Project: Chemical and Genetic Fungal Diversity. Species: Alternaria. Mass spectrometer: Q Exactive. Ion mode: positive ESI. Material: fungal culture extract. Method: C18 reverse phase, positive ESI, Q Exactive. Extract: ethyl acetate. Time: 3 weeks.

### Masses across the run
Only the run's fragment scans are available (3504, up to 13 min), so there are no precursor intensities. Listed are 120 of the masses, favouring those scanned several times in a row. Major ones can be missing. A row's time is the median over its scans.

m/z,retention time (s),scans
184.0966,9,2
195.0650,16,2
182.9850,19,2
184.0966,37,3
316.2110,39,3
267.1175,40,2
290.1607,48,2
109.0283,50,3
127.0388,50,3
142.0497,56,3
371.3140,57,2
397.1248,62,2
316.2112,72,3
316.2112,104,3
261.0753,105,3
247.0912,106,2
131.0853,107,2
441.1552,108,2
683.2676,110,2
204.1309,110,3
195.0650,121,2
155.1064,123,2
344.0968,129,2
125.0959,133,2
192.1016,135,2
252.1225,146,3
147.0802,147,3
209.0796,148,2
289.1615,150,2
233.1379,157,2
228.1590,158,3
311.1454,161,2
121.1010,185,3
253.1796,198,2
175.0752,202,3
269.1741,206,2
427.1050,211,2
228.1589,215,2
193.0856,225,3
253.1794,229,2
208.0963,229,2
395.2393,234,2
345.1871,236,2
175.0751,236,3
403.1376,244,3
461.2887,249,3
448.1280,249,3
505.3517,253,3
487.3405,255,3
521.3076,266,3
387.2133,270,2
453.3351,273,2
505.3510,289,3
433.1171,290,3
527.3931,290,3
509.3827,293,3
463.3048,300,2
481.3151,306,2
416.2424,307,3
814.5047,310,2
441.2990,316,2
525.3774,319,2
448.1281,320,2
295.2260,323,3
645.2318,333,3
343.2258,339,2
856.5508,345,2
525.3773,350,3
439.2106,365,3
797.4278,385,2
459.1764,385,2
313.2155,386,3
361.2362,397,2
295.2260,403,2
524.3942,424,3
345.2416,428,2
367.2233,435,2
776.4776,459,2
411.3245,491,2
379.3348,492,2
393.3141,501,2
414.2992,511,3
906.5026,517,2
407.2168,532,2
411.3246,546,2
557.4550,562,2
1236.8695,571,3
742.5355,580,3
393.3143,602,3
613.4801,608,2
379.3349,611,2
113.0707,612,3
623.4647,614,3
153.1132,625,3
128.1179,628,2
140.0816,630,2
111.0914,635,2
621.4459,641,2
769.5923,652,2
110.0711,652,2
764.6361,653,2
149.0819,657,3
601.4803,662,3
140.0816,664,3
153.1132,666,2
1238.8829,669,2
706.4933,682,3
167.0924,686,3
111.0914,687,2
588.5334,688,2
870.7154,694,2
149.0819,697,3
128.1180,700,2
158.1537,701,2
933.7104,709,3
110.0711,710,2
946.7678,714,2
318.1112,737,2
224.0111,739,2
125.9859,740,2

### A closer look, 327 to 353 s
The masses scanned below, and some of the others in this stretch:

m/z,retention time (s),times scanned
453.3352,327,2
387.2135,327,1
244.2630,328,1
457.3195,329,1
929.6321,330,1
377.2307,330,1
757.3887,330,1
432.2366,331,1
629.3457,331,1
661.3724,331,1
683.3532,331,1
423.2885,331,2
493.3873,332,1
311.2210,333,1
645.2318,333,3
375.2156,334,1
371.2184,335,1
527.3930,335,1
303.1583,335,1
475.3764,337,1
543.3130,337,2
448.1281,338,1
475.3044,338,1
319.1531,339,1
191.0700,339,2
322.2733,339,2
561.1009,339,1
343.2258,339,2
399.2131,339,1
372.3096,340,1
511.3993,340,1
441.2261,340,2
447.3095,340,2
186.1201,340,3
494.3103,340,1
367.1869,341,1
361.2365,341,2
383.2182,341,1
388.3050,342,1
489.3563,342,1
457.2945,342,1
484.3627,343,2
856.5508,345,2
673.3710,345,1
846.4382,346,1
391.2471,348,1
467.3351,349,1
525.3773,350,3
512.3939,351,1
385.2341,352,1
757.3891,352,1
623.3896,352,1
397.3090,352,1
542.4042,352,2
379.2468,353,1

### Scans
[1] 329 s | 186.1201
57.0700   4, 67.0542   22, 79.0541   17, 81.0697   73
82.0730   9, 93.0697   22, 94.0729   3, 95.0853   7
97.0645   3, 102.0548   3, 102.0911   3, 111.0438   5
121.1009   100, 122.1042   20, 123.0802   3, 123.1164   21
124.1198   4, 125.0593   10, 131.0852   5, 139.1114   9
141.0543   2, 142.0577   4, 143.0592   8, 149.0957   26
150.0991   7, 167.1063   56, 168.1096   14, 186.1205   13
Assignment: Ion C10H17O3+, likely [M+H]+ of C10H16O3; structure open. The selected precursor is its M+1 isotope peak.

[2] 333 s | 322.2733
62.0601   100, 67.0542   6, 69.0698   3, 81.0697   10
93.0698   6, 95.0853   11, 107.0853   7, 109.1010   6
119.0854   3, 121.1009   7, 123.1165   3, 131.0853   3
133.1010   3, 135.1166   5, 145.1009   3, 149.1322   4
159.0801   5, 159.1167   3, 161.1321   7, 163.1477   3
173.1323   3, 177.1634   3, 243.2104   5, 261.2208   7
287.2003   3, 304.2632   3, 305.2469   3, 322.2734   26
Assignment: A weak lead: NAE 18:3, C20H35NO2, [M+H]+.
Assigned peaks:
- 322.2734 C20H36NO2+ (precursor)
- 261.2208 C18H29O+ (loss of C2H7NO)
- 243.2104 C18H27+
- 161.1321 C12H17+ (loss of C8H19NO2)
- 159.0801 C11H11O+
- 149.1322 C11H17+ (loss of C9H19NO2)
- 135.1166 C10H15+ (loss of C10H21NO2)
- 109.1010 C8H13+
- 107.0853 C8H11+
- 95.0853 C7H11+
- 93.0698 C7H9+
- 81.0697 C6H9+
- 67.0542 C5H7+
- 62.0601 C2H8NO+

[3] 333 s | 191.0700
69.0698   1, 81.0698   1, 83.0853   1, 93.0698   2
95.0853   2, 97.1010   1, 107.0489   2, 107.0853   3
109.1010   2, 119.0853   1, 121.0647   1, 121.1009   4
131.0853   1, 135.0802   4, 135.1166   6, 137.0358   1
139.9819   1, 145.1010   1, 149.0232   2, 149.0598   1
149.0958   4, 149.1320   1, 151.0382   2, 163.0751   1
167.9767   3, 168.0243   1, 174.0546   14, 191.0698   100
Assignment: Composition C11H11O3+; not identified further. Possibly formed in the source.

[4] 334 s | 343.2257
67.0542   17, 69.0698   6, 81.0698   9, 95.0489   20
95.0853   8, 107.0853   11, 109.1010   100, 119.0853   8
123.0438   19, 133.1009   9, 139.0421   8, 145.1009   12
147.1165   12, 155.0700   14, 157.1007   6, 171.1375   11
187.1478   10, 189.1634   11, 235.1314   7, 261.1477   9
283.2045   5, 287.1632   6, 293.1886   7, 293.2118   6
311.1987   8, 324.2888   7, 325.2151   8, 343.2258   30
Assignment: Composition C22H31O3+; not identified further.
Assigned peaks:
- 343.2258 C22H31O3+ (precursor)
- 325.2151 C22H29O2+ (loss of H2O)
- 293.1886 C21H25O+
- 287.1632 C18H23O3+ (loss of C4H8)
- 283.2045 C20H27O+ (loss of C2H4O2)
- 261.1477 C16H21O3+ (loss of C6H10)
- 235.1314 C14H19O3+ (loss of C8H12)
- 189.1634 C14H21+ (loss of C8H10O3)
- 187.1478 C14H19+ (loss of C8H12O3)
- 171.1375 C10H19O2+ (loss of C12H12O)
- 157.1007 C12H13+ (loss of C10H18O3)
- 155.0700 C8H11O3+ (loss of C14H20)
- 147.1165 C11H15+ (loss of C11H16O3)
- 145.1009 C11H13+ (loss of C11H18O3)
- 133.1009 C10H13+
- 123.0438 C7H7O2+
- 119.0853 C9H11+
- 109.1010 C8H13+
- 107.0853 C8H11+
- 95.0853 C7H11+
- 95.0489 C6H7O+
- 81.0698 C6H9+
- 69.0698 C5H9+
- 67.0542 C5H7+

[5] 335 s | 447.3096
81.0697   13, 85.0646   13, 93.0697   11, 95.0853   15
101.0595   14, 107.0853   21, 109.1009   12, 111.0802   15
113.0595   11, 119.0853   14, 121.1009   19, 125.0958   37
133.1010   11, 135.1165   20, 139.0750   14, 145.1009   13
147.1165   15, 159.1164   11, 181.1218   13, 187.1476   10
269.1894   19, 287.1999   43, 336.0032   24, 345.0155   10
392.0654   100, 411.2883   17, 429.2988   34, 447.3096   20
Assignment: Ion C27H43O5+, likely [M+H]+ of C27H42O5; structure open.
Assigned peaks:
- 447.3096 C27H43O5+ (precursor)
- 429.2988 C27H41O4+ (loss of H2O)
- 411.2883 C27H39O3+ (loss of 2 H2O)
- 287.1999 C19H27O2+ (loss of C8H16O3)
- 269.1894 C19H25O+ (loss of C8H18O4)
- 187.1476 C14H19+
- 181.1218 C11H17O2+
- 159.1164 C12H15+
- 147.1165 C11H15+
- 145.1009 C11H13+
- 139.0750 C8H11O2+
- 135.1165 C10H15+
- 133.1010 C10H13+
- 125.0958 C8H13O+
- 119.0853 C9H11+
- 113.0595 C6H9O2+
- 111.0802 C7H11O+
- 109.1009 C8H13+
- 107.0853 C8H11+
- 101.0595 C5H9O2+
- 95.0853 C7H11+
- 93.0697 C7H9+
- 85.0646 C5H9O+
- 81.0697 C6H9+

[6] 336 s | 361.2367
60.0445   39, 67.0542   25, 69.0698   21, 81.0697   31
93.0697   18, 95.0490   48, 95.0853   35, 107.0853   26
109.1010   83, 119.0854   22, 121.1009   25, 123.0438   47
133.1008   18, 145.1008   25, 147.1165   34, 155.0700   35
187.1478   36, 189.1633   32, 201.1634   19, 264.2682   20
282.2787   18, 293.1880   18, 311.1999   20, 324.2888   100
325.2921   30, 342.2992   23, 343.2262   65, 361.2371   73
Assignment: Composition C22H33O4+; not identified further.
Assigned peaks:
- 361.2371 C22H33O4+ (precursor)
- 343.2262 C22H31O3+ (loss of H2O)
- 311.1999 C21H27O2+
- 201.1634 C15H21+ (loss of C7H12O4)
- 189.1633 C14H21+ (loss of C8H12O4)
- 187.1478 C14H19+ (loss of C8H14O4)
- 155.0700 C8H11O3+
- 147.1165 C11H15+
- 145.1008 C11H13+
- 133.1008 C10H13+
- 123.0438 C7H7O2+
- 119.0854 C9H11+
- 109.1010 C8H13+
- 107.0853 C8H11+
- 95.0853 C7H11+
- 95.0490 C6H7O+
- 93.0697 C7H9+
- 81.0697 C6H9+
- 69.0698 C5H9+
- 67.0542 C5H7+

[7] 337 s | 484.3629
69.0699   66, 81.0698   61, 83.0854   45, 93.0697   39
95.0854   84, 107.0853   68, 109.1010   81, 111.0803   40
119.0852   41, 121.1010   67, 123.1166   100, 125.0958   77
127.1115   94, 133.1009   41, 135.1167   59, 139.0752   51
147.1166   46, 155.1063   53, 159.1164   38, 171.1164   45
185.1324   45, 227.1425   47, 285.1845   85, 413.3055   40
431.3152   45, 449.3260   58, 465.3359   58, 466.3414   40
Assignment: Precursor loses H2O + NH3 to 449.3260. Fragments with one fitting formula: 171.1164 C13H15+, 159.1164 C12H15+, 155.1063 C9H15O2+, 147.1166 C11H15+, 139.0752 C8H11O2+, 135.1167 C10H15+, 133.1009 C10H13+, 127.1115 C8H15O+, 125.0958 C8H13O+, 123.1166 C9H15+, 119.0852 C9H11+, 111.0803 C7H11O+, 109.1010 C8H13+, 107.0853 C8H11+, 95.0854 C7H11+, 93.0697 C7H9+, 83.0854 C6H11+, 81.0698 C6H9+, 69.0699 C5H9+. Tentative formulas, best first: C27H50NO6+, score 0.38. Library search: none. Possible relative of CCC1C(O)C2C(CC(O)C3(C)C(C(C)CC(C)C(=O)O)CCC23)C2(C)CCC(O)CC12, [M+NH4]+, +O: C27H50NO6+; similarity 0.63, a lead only.

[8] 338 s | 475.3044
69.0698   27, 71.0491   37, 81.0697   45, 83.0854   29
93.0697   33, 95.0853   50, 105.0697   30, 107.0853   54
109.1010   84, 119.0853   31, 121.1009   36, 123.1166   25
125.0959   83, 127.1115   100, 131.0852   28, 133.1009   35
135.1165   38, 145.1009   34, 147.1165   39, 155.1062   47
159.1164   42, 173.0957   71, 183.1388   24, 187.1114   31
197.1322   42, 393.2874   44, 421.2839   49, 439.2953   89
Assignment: Composition C28H43O6+; not identified further.
Assigned peaks:
- 197.1322 C15H17+
- 187.1114 C13H15O+
- 173.0957 C12H13O+
- 159.1164 C12H15+
- 155.1062 C9H15O2+
- 147.1165 C11H15+
- 145.1009 C11H13+
- 135.1165 C10H15+
- 133.1009 C10H13+
- 131.0852 C10H11+
- 127.1115 C8H15O+
- 125.0959 C8H13O+
- 123.1166 C9H15+
- 119.0853 C9H11+
- 109.1010 C8H13+
- 107.0853 C8H11+
- 105.0697 C8H9+
- 95.0853 C7H11+
- 93.0697 C7H9+
- 83.0854 C6H11+
- 81.0697 C6H9+
- 71.0491 C4H7O+
- 69.0698 C5H9+

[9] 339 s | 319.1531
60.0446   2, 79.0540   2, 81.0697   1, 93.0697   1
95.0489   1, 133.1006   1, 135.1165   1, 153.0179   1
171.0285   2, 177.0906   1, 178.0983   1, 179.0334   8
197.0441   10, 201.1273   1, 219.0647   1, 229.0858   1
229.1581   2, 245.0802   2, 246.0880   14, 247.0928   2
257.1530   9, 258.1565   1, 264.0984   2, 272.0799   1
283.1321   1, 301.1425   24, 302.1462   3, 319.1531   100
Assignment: Ion C18H23O5+, likely [M+H]+ of C18H22O5; structure open.
Assigned peaks:
- 319.1531 C18H23O5+ (precursor)
- 301.1425 C18H21O4+ (loss of H2O)
- 283.1321 C18H19O3+ (loss of 2 H2O)
- 257.1530 C17H21O2+ (loss of CH2O3)
- 246.0880 C14H14O4+•
- 245.0802 C14H13O4+ (loss of C4H10O)
- 229.1581 C16H21O+ (loss of C2H2O4)
- 229.0858 C14H13O3+ (loss of C4H10O2)
- 219.0647 C12H11O4+ (loss of C6H12O)
- 201.1273 C14H17O+ (loss of C4H6O4)
- 197.0441 C9H9O5+ (loss of C9H14)
- 179.0334 C9H7O4+ (loss of C9H16O)
- 177.0906 C11H13O2+ (loss of C7H10O3)
- 171.0285 C7H7O5+ (loss of C11H16)
- 153.0179 C7H5O4+ (loss of C11H18O)
- 135.1165 C10H15+ (loss of C8H8O5)
- 133.1006 C10H13+ (loss of C8H10O5)
- 95.0489 C6H7O+
- 81.0697 C6H9+
- 79.0540 C6H7+

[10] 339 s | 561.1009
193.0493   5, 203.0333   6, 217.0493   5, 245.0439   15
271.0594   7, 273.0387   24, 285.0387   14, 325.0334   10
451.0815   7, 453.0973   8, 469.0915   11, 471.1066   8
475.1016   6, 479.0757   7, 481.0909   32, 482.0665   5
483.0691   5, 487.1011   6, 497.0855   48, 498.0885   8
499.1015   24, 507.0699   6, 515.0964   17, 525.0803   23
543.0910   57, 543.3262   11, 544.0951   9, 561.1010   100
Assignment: Composition C29H21O12+; not identified further.
Assigned peaks:
- 561.1010 C29H21O12+ (precursor)
- 543.0910 C29H19O11+ (loss of H2O)
- 525.0803 C29H17O10+ (loss of 2 H2O)
- 515.0964 C28H19O10+ (loss of CH2O2)
- 507.0699 C29H15O9+ (loss of 3 H2O)
- 499.1015 C28H19O9+ (loss of CH2O3)
- 497.0855 C28H17O9+ (loss of CH2O2 + H2O)
- 487.1011 C27H19O9+ (loss of C2H2O3)
- 483.0691 C27H15O9+ (loss of C2H6O3)
- 481.0909 C28H17O8+ (loss of CH4O4)
- 479.0757 C28H15O8+
- 475.1016 C26H19O9+ (loss of C3H2O3)
- 471.1066 C27H19O8+ (loss of C2H2O4)
- 469.0915 C27H17O8+ (loss of C2H4O4)
- 453.0973 C27H17O7+ (loss of C2H4O5)
- 451.0815 C27H15O7+ (loss of C2H6O5)
- 325.0334 C17H9O7+
- 285.0387 C15H9O6+
- 273.0387 C14H9O6+
- 271.0594 C15H11O5+
- 245.0439 C13H9O5+
- 217.0493 C12H9O4+
- 203.0333 C11H7O4+
- 193.0493 C10H9O4+

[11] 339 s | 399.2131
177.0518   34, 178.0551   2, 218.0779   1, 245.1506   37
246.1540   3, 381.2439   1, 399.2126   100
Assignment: Ion C22H32NaO5+, likely [M+Na]+ of C22H32O5; structure open.
Assigned peaks:
- 399.2126 C22H32NaO5+ (precursor)
- 245.1506 C14H22NaO2+ (loss of C8H10O3)
- 177.0518 C8H10NaO3+

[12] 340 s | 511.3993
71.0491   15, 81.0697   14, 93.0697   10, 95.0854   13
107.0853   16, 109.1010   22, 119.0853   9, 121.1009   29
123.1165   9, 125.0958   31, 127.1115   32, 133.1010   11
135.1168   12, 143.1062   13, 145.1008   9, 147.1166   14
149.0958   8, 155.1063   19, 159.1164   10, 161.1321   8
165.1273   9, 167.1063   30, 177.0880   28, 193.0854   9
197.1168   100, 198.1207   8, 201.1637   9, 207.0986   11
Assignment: Fragments with one fitting formula: 165.1273 C11H17O+, 161.1321 C12H17+, 159.1164 C12H15+, 155.1063 C9H15O2+, 149.0958 C10H13O+, 147.1166 C11H15+, 145.1008 C11H13+, 143.1062 C8H15O2+, 135.1168 C10H15+, 133.1010 C10H13+, 127.1115 C8H15O+, 125.0958 C8H13O+, 123.1165 C9H15+, 119.0853 C9H11+, 109.1010 C8H13+, 107.0853 C8H11+, 95.0854 C7H11+, 93.0697 C7H9+, 81.0697 C6H9+, 71.0491 C4H7O+. Tentative formulas, best first: C30H55O6+, score 0.34. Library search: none. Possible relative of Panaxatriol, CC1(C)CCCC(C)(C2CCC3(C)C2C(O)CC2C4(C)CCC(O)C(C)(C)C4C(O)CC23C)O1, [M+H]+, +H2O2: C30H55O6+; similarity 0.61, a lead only.

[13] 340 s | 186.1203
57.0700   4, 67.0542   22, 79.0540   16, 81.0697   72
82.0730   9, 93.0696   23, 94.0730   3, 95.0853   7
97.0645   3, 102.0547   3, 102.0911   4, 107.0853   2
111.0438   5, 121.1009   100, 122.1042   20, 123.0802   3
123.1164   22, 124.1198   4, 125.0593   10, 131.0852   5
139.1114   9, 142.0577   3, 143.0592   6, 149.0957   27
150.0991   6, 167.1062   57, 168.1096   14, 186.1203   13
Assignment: Ion C10H17O3+, likely [M+H]+ of C10H16O3; structure open. The selected precursor is its M+1 isotope peak.

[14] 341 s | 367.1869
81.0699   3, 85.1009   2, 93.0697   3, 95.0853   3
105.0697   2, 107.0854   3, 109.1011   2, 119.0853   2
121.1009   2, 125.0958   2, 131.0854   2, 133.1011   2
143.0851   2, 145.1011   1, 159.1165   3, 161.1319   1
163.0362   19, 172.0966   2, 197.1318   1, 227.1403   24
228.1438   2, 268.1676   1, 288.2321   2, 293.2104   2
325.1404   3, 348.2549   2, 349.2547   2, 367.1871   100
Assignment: Ion C21H28NaO4+, likely [M+Na]+ of C21H28O4; structure open.
Assigned peaks:
- 367.1871 C21H28NaO4+ (precursor)
- 325.1404 C18H22NaO4+ (loss of C3H6)
- 227.1403 C14H20NaO+ (loss of C7H8O3)
- 197.1318 C15H17+ (loss of C6H11NaO4)
- 163.0362 C7H8NaO3+
- 161.1319 C12H17+
- 159.1165 C12H15+
- 145.1011 C11H13+
- 143.0851 C11H11+
- 133.1011 C10H13+
- 131.0854 C10H11+
- 125.0958 C8H13O+
- 119.0853 C9H11+
- 109.1011 C8H13+
- 107.0854 C8H11+
- 105.0697 C8H9+
- 95.0853 C7H11+
- 93.0697 C7H9+
- 85.1009 C6H13+
- 81.0699 C6H9+

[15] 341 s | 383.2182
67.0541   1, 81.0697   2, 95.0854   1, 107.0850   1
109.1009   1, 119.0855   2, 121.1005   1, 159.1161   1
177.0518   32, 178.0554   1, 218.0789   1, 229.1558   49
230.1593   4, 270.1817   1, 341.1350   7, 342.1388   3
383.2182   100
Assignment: Ion C22H32NaO4+, likely [M+Na]+ of C22H32O4; structure open.
Assigned peaks:
- 383.2182 C22H32NaO4+ (precursor)
- 229.1558 C14H22NaO+ (loss of C8H10O3)
- 177.0518 C8H10NaO3+

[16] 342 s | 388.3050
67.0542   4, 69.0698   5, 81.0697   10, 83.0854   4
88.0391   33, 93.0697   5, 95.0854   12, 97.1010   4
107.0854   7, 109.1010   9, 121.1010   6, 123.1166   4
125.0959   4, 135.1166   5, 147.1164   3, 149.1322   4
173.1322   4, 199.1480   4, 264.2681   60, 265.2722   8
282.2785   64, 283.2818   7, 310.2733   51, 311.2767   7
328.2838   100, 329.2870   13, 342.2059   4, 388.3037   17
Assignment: Ion C21H42NO5+, likely [M+H]+ of C21H41NO5; structure open.
Assigned peaks:
- 388.3037 C21H42NO5+ (precursor)
- 328.2838 C19H38NO3+ (loss of C2H4O2)
- 310.2733 C19H36NO2+ (loss of C2H6O3)
- 282.2785 C18H36NO+ (loss of C3H6O4)
- 264.2681 C18H34N+ (loss of C3H8O5)
- 173.1322 C13H17+
- 135.1166 C10H15+
- 125.0959 C8H13O+
- 123.1166 C9H15+
- 109.1010 C8H13+
- 107.0854 C8H11+
- 97.1010 C7H13+
- 95.0854 C7H11+
- 93.0697 C7H9+
- 88.0391 C3H6NO2+
- 83.0854 C6H11+
- 81.0697 C6H9+
- 69.0698 C5H9+

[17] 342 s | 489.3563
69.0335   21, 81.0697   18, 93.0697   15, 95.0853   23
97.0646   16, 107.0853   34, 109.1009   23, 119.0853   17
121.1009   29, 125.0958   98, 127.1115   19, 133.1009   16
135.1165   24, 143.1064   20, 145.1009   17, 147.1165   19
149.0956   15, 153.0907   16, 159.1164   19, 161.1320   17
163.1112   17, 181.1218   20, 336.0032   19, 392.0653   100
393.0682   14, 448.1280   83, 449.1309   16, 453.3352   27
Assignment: Composition C30H49O5+; not identified further.
Assigned peaks:
- 453.3352 C30H45O3+ (loss of 2 H2O)
- 181.1218 C11H17O2+
- 163.1112 C11H15O+
- 161.1320 C12H17+
- 159.1164 C12H15+
- 153.0907 C9H13O2+
- 149.0956 C10H13O+
- 147.1165 C11H15+
- 145.1009 C11H13+
- 143.1064 C8H15O2+
- 135.1165 C10H15+
- 133.1009 C10H13+
- 127.1115 C8H15O+
- 125.0958 C8H13O+
- 119.0853 C9H11+
- 109.1009 C8H13+
- 107.0853 C8H11+
- 97.0646 C6H9O+
- 95.0853 C7H11+
- 93.0697 C7H9+
- 81.0697 C6H9+
- 69.0335 C4H5O+

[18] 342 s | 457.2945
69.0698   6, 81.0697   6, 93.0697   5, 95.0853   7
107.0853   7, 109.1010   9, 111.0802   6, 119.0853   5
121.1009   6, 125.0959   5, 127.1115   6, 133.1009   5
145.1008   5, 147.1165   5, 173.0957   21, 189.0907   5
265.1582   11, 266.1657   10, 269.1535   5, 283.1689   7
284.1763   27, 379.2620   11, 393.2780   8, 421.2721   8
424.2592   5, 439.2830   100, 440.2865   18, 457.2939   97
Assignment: Composition C28H41O5+; not identified further.
Assigned peaks:
- 457.2939 C28H41O5+ (precursor)
- 439.2830 C28H39O4+ (loss of H2O)
- 421.2721 C28H37O3+ (loss of 2 H2O)
- 393.2780 C27H37O2+ (loss of CH2O2 + H2O)
- 379.2620 C26H35O2+ (loss of C2H6O3)
- 284.1763 C19H24O2+•
- 283.1689 C19H23O2+ (loss of C9H18O3)
- 269.1535 C18H21O2+ (loss of C10H20O3)
- 265.1582 C19H21O+ (loss of C9H20O4)
- 189.0907 C12H13O2+
- 173.0957 C12H13O+
- 147.1165 C11H15+
- 145.1008 C11H13+
- 133.1009 C10H13+
- 127.1115 C8H15O+
- 125.0959 C8H13O+
- 119.0853 C9H11+
- 111.0802 C7H11O+
- 109.1010 C8H13+
- 107.0853 C8H11+
- 95.0853 C7H11+
- 93.0697 C7H9+
- 81.0697 C6H9+
- 69.0698 C5H9+

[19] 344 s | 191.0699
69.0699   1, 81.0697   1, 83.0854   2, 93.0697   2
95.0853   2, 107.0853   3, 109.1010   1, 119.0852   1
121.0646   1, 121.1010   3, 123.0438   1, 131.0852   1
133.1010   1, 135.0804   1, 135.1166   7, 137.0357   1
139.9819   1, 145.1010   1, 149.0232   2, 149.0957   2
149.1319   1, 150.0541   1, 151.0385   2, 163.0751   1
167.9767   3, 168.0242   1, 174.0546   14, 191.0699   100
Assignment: Tentative composition C11H11O3+. A better scan would help confirm this.

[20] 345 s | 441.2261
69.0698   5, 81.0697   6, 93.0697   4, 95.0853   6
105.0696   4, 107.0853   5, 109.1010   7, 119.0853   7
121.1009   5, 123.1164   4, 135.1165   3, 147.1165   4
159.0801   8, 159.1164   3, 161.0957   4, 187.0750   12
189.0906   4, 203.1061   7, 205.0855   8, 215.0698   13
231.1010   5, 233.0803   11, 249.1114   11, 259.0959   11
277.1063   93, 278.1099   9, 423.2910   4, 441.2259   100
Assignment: Ion C26H33O6+, likely [M+H]+ of C26H32O6; structure open.
Assigned peaks:
- 441.2259 C26H33O6+ (precursor)
- 277.1063 C15H17O5+ (loss of C11H16O)
- 259.0959 C15H15O4+ (loss of C11H18O2)
- 249.1114 C14H17O4+ (loss of C12H16O2)
- 233.0803 C13H13O4+
- 231.1010 C14H15O3+
- 215.0698 C13H11O3+
- 205.0855 C12H13O3+
- 203.1061 C13H15O2+
- 189.0906 C12H13O2+
- 187.0750 C12H11O2+
- 161.0957 C11H13O+
- 159.0801 C11H11O+
- 147.1165 C11H15+
- 123.1164 C9H15+
- 119.0853 C9H11+
- 109.1010 C8H13+
- 107.0853 C8H11+
- 105.0696 C8H9+
- 95.0853 C7H11+
- 93.0697 C7H9+
- 81.0697 C6H9+
- 69.0698 C5H9+

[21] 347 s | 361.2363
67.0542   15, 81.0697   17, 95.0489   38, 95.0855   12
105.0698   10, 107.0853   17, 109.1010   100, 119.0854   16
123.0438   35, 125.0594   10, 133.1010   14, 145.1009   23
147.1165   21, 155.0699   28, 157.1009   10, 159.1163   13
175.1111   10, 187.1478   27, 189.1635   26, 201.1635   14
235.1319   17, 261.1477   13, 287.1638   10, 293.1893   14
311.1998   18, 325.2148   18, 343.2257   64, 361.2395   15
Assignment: Elutes with scan 15, and together they fit one molecule, C22H32O4, as [M+Na]+ there and [M+H]+ here. That would make the ion C22H33O4+.
Assigned peaks:
- 361.2395 C22H33O4+ (precursor)
- 343.2257 C22H31O3+ (loss of H2O)
- 325.2148 C22H29O2+ (loss of 2 H2O)
- 311.1998 C21H27O2+
- 293.1893 C21H25O+
- 287.1638 C18H23O3+ (loss of C4H10O)
- 261.1477 C16H21O3+ (loss of C6H12O)
- 235.1319 C14H19O3+ (loss of C8H14O)
- 201.1635 C15H21+ (loss of C7H12O4)
- 189.1635 C14H21+ (loss of C8H12O4)
- 187.1478 C14H19+ (loss of C8H14O4)
- 175.1111 C12H15O+ (loss of C10H18O3)
- 159.1163 C12H15+
- 157.1009 C12H13+
- 155.0699 C8H11O3+
- 147.1165 C11H15+
- 145.1009 C11H13+
- 133.1010 C10H13+
- 125.0594 C7H9O2+
- 123.0438 C7H7O2+
- 119.0854 C9H11+
- 109.1010 C8H13+
- 107.0853 C8H11+
- 105.0698 C8H9+
- 95.0855 C7H11+
- 95.0489 C6H7O+
- 81.0697 C6H9+
- 67.0542 C5H7+

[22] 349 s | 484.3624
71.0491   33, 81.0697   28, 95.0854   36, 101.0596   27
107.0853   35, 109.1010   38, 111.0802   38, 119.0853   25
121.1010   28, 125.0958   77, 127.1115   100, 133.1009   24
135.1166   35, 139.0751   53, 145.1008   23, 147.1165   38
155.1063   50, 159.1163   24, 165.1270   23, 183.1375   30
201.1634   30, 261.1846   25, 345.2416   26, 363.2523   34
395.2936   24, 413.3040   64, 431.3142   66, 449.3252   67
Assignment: Ion C27H50NO6+, likely [M+NH4]+ of C27H46O6; structure open.
Assigned peaks:
- 449.3252 C27H45O5+ (loss of H2O + NH3)
- 431.3142 C27H43O4+ (loss of 2 H2O + NH3)
- 413.3040 C27H41O3+
- 395.2936 C27H39O2+
- 261.1846 C17H25O2+
- 201.1634 C15H21+
- 183.1375 C11H19O2+
- 165.1270 C11H17O+
- 159.1163 C12H15+
- 155.1063 C9H15O2+
- 147.1165 C11H15+
- 145.1008 C11H13+
- 139.0751 C8H11O2+
- 135.1166 C10H15+
- 133.1009 C10H13+
- 127.1115 C8H15O+
- 125.0958 C8H13O+
- 119.0853 C9H11+
- 111.0802 C7H11O+
- 109.1010 C8H13+
- 107.0853 C8H11+
- 101.0596 C5H9O2+
- 95.0854 C7H11+
- 81.0697 C6H9+
- 71.0491 C4H7O+

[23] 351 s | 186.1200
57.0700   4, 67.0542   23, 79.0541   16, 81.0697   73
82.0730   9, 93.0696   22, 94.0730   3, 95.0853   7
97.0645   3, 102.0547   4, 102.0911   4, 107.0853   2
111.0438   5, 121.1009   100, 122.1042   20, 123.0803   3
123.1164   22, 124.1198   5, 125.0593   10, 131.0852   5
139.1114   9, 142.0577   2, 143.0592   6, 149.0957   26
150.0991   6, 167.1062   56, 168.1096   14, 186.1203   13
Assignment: Ion C10H17O3+, likely [M+H]+ of C10H16O3; structure open. The selected precursor is its M+1 isotope peak.

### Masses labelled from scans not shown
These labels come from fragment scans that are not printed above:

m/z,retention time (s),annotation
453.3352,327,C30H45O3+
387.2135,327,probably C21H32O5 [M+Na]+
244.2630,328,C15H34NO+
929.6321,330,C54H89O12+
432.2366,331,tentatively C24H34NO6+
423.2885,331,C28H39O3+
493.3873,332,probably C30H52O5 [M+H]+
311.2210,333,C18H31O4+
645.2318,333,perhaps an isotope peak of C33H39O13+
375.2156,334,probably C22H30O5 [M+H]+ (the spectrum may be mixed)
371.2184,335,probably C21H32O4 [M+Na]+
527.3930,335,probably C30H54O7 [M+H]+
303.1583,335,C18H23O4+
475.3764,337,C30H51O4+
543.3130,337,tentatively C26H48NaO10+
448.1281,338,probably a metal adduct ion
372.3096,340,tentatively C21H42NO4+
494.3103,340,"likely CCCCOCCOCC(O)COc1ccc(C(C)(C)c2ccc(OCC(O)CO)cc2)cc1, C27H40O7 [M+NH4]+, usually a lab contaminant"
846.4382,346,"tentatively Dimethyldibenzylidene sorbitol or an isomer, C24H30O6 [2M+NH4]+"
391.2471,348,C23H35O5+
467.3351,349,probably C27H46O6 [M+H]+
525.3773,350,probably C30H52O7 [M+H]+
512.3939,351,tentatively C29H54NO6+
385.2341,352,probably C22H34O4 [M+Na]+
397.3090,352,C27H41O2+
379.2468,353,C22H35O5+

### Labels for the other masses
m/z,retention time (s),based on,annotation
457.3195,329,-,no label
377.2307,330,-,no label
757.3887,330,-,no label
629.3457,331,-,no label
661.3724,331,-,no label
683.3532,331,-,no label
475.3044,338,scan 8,C28H43O6+
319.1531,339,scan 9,probably C18H22O5 [M+H]+
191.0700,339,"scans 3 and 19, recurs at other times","probably C11H11O3+ (perhaps background, or a peak's tail)"
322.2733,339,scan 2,"tentatively NAE 18:3, C20H35NO2 [M+H]+"
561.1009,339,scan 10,C29H21O12+
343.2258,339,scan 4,C22H31O3+
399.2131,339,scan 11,probably C22H32O5 [M+Na]+
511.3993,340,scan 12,no label
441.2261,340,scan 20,probably C26H32O6 [M+H]+
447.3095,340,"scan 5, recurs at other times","probably C27H42O5 [M+H]+ (perhaps background, or a peak's tail)"
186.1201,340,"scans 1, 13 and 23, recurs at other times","perhaps an isotope peak of C10H17O3+ (perhaps background, or a peak's tail)"
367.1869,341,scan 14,probably C21H28O4 [M+Na]+
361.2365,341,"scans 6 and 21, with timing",probably [M+H]+ of the molecule that gives 383.2182 (C22H32O4)
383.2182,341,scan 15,probably C22H32O4 [M+Na]+
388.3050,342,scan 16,probably C21H41NO5 [M+H]+
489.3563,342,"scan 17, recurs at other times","C30H49O5+ (perhaps background, or a peak's tail)"
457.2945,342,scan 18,C28H41O5+
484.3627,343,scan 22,probably C27H46O6 [M+NH4]+
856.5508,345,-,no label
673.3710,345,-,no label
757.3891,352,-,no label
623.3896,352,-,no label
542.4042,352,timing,probably [M+NH4]+ of the molecule that gives 525.3773 (C30H52O7)

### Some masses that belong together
- At 341 s, 2 masses probably come from one molecule, C22H32O4: 383.2182 [M+Na]+ and 361.2365 [M+H]+.
- At 350 s, 2 masses probably come from one molecule, C30H52O7: 525.3773 [M+H]+ and 542.4042 [M+NH4]+.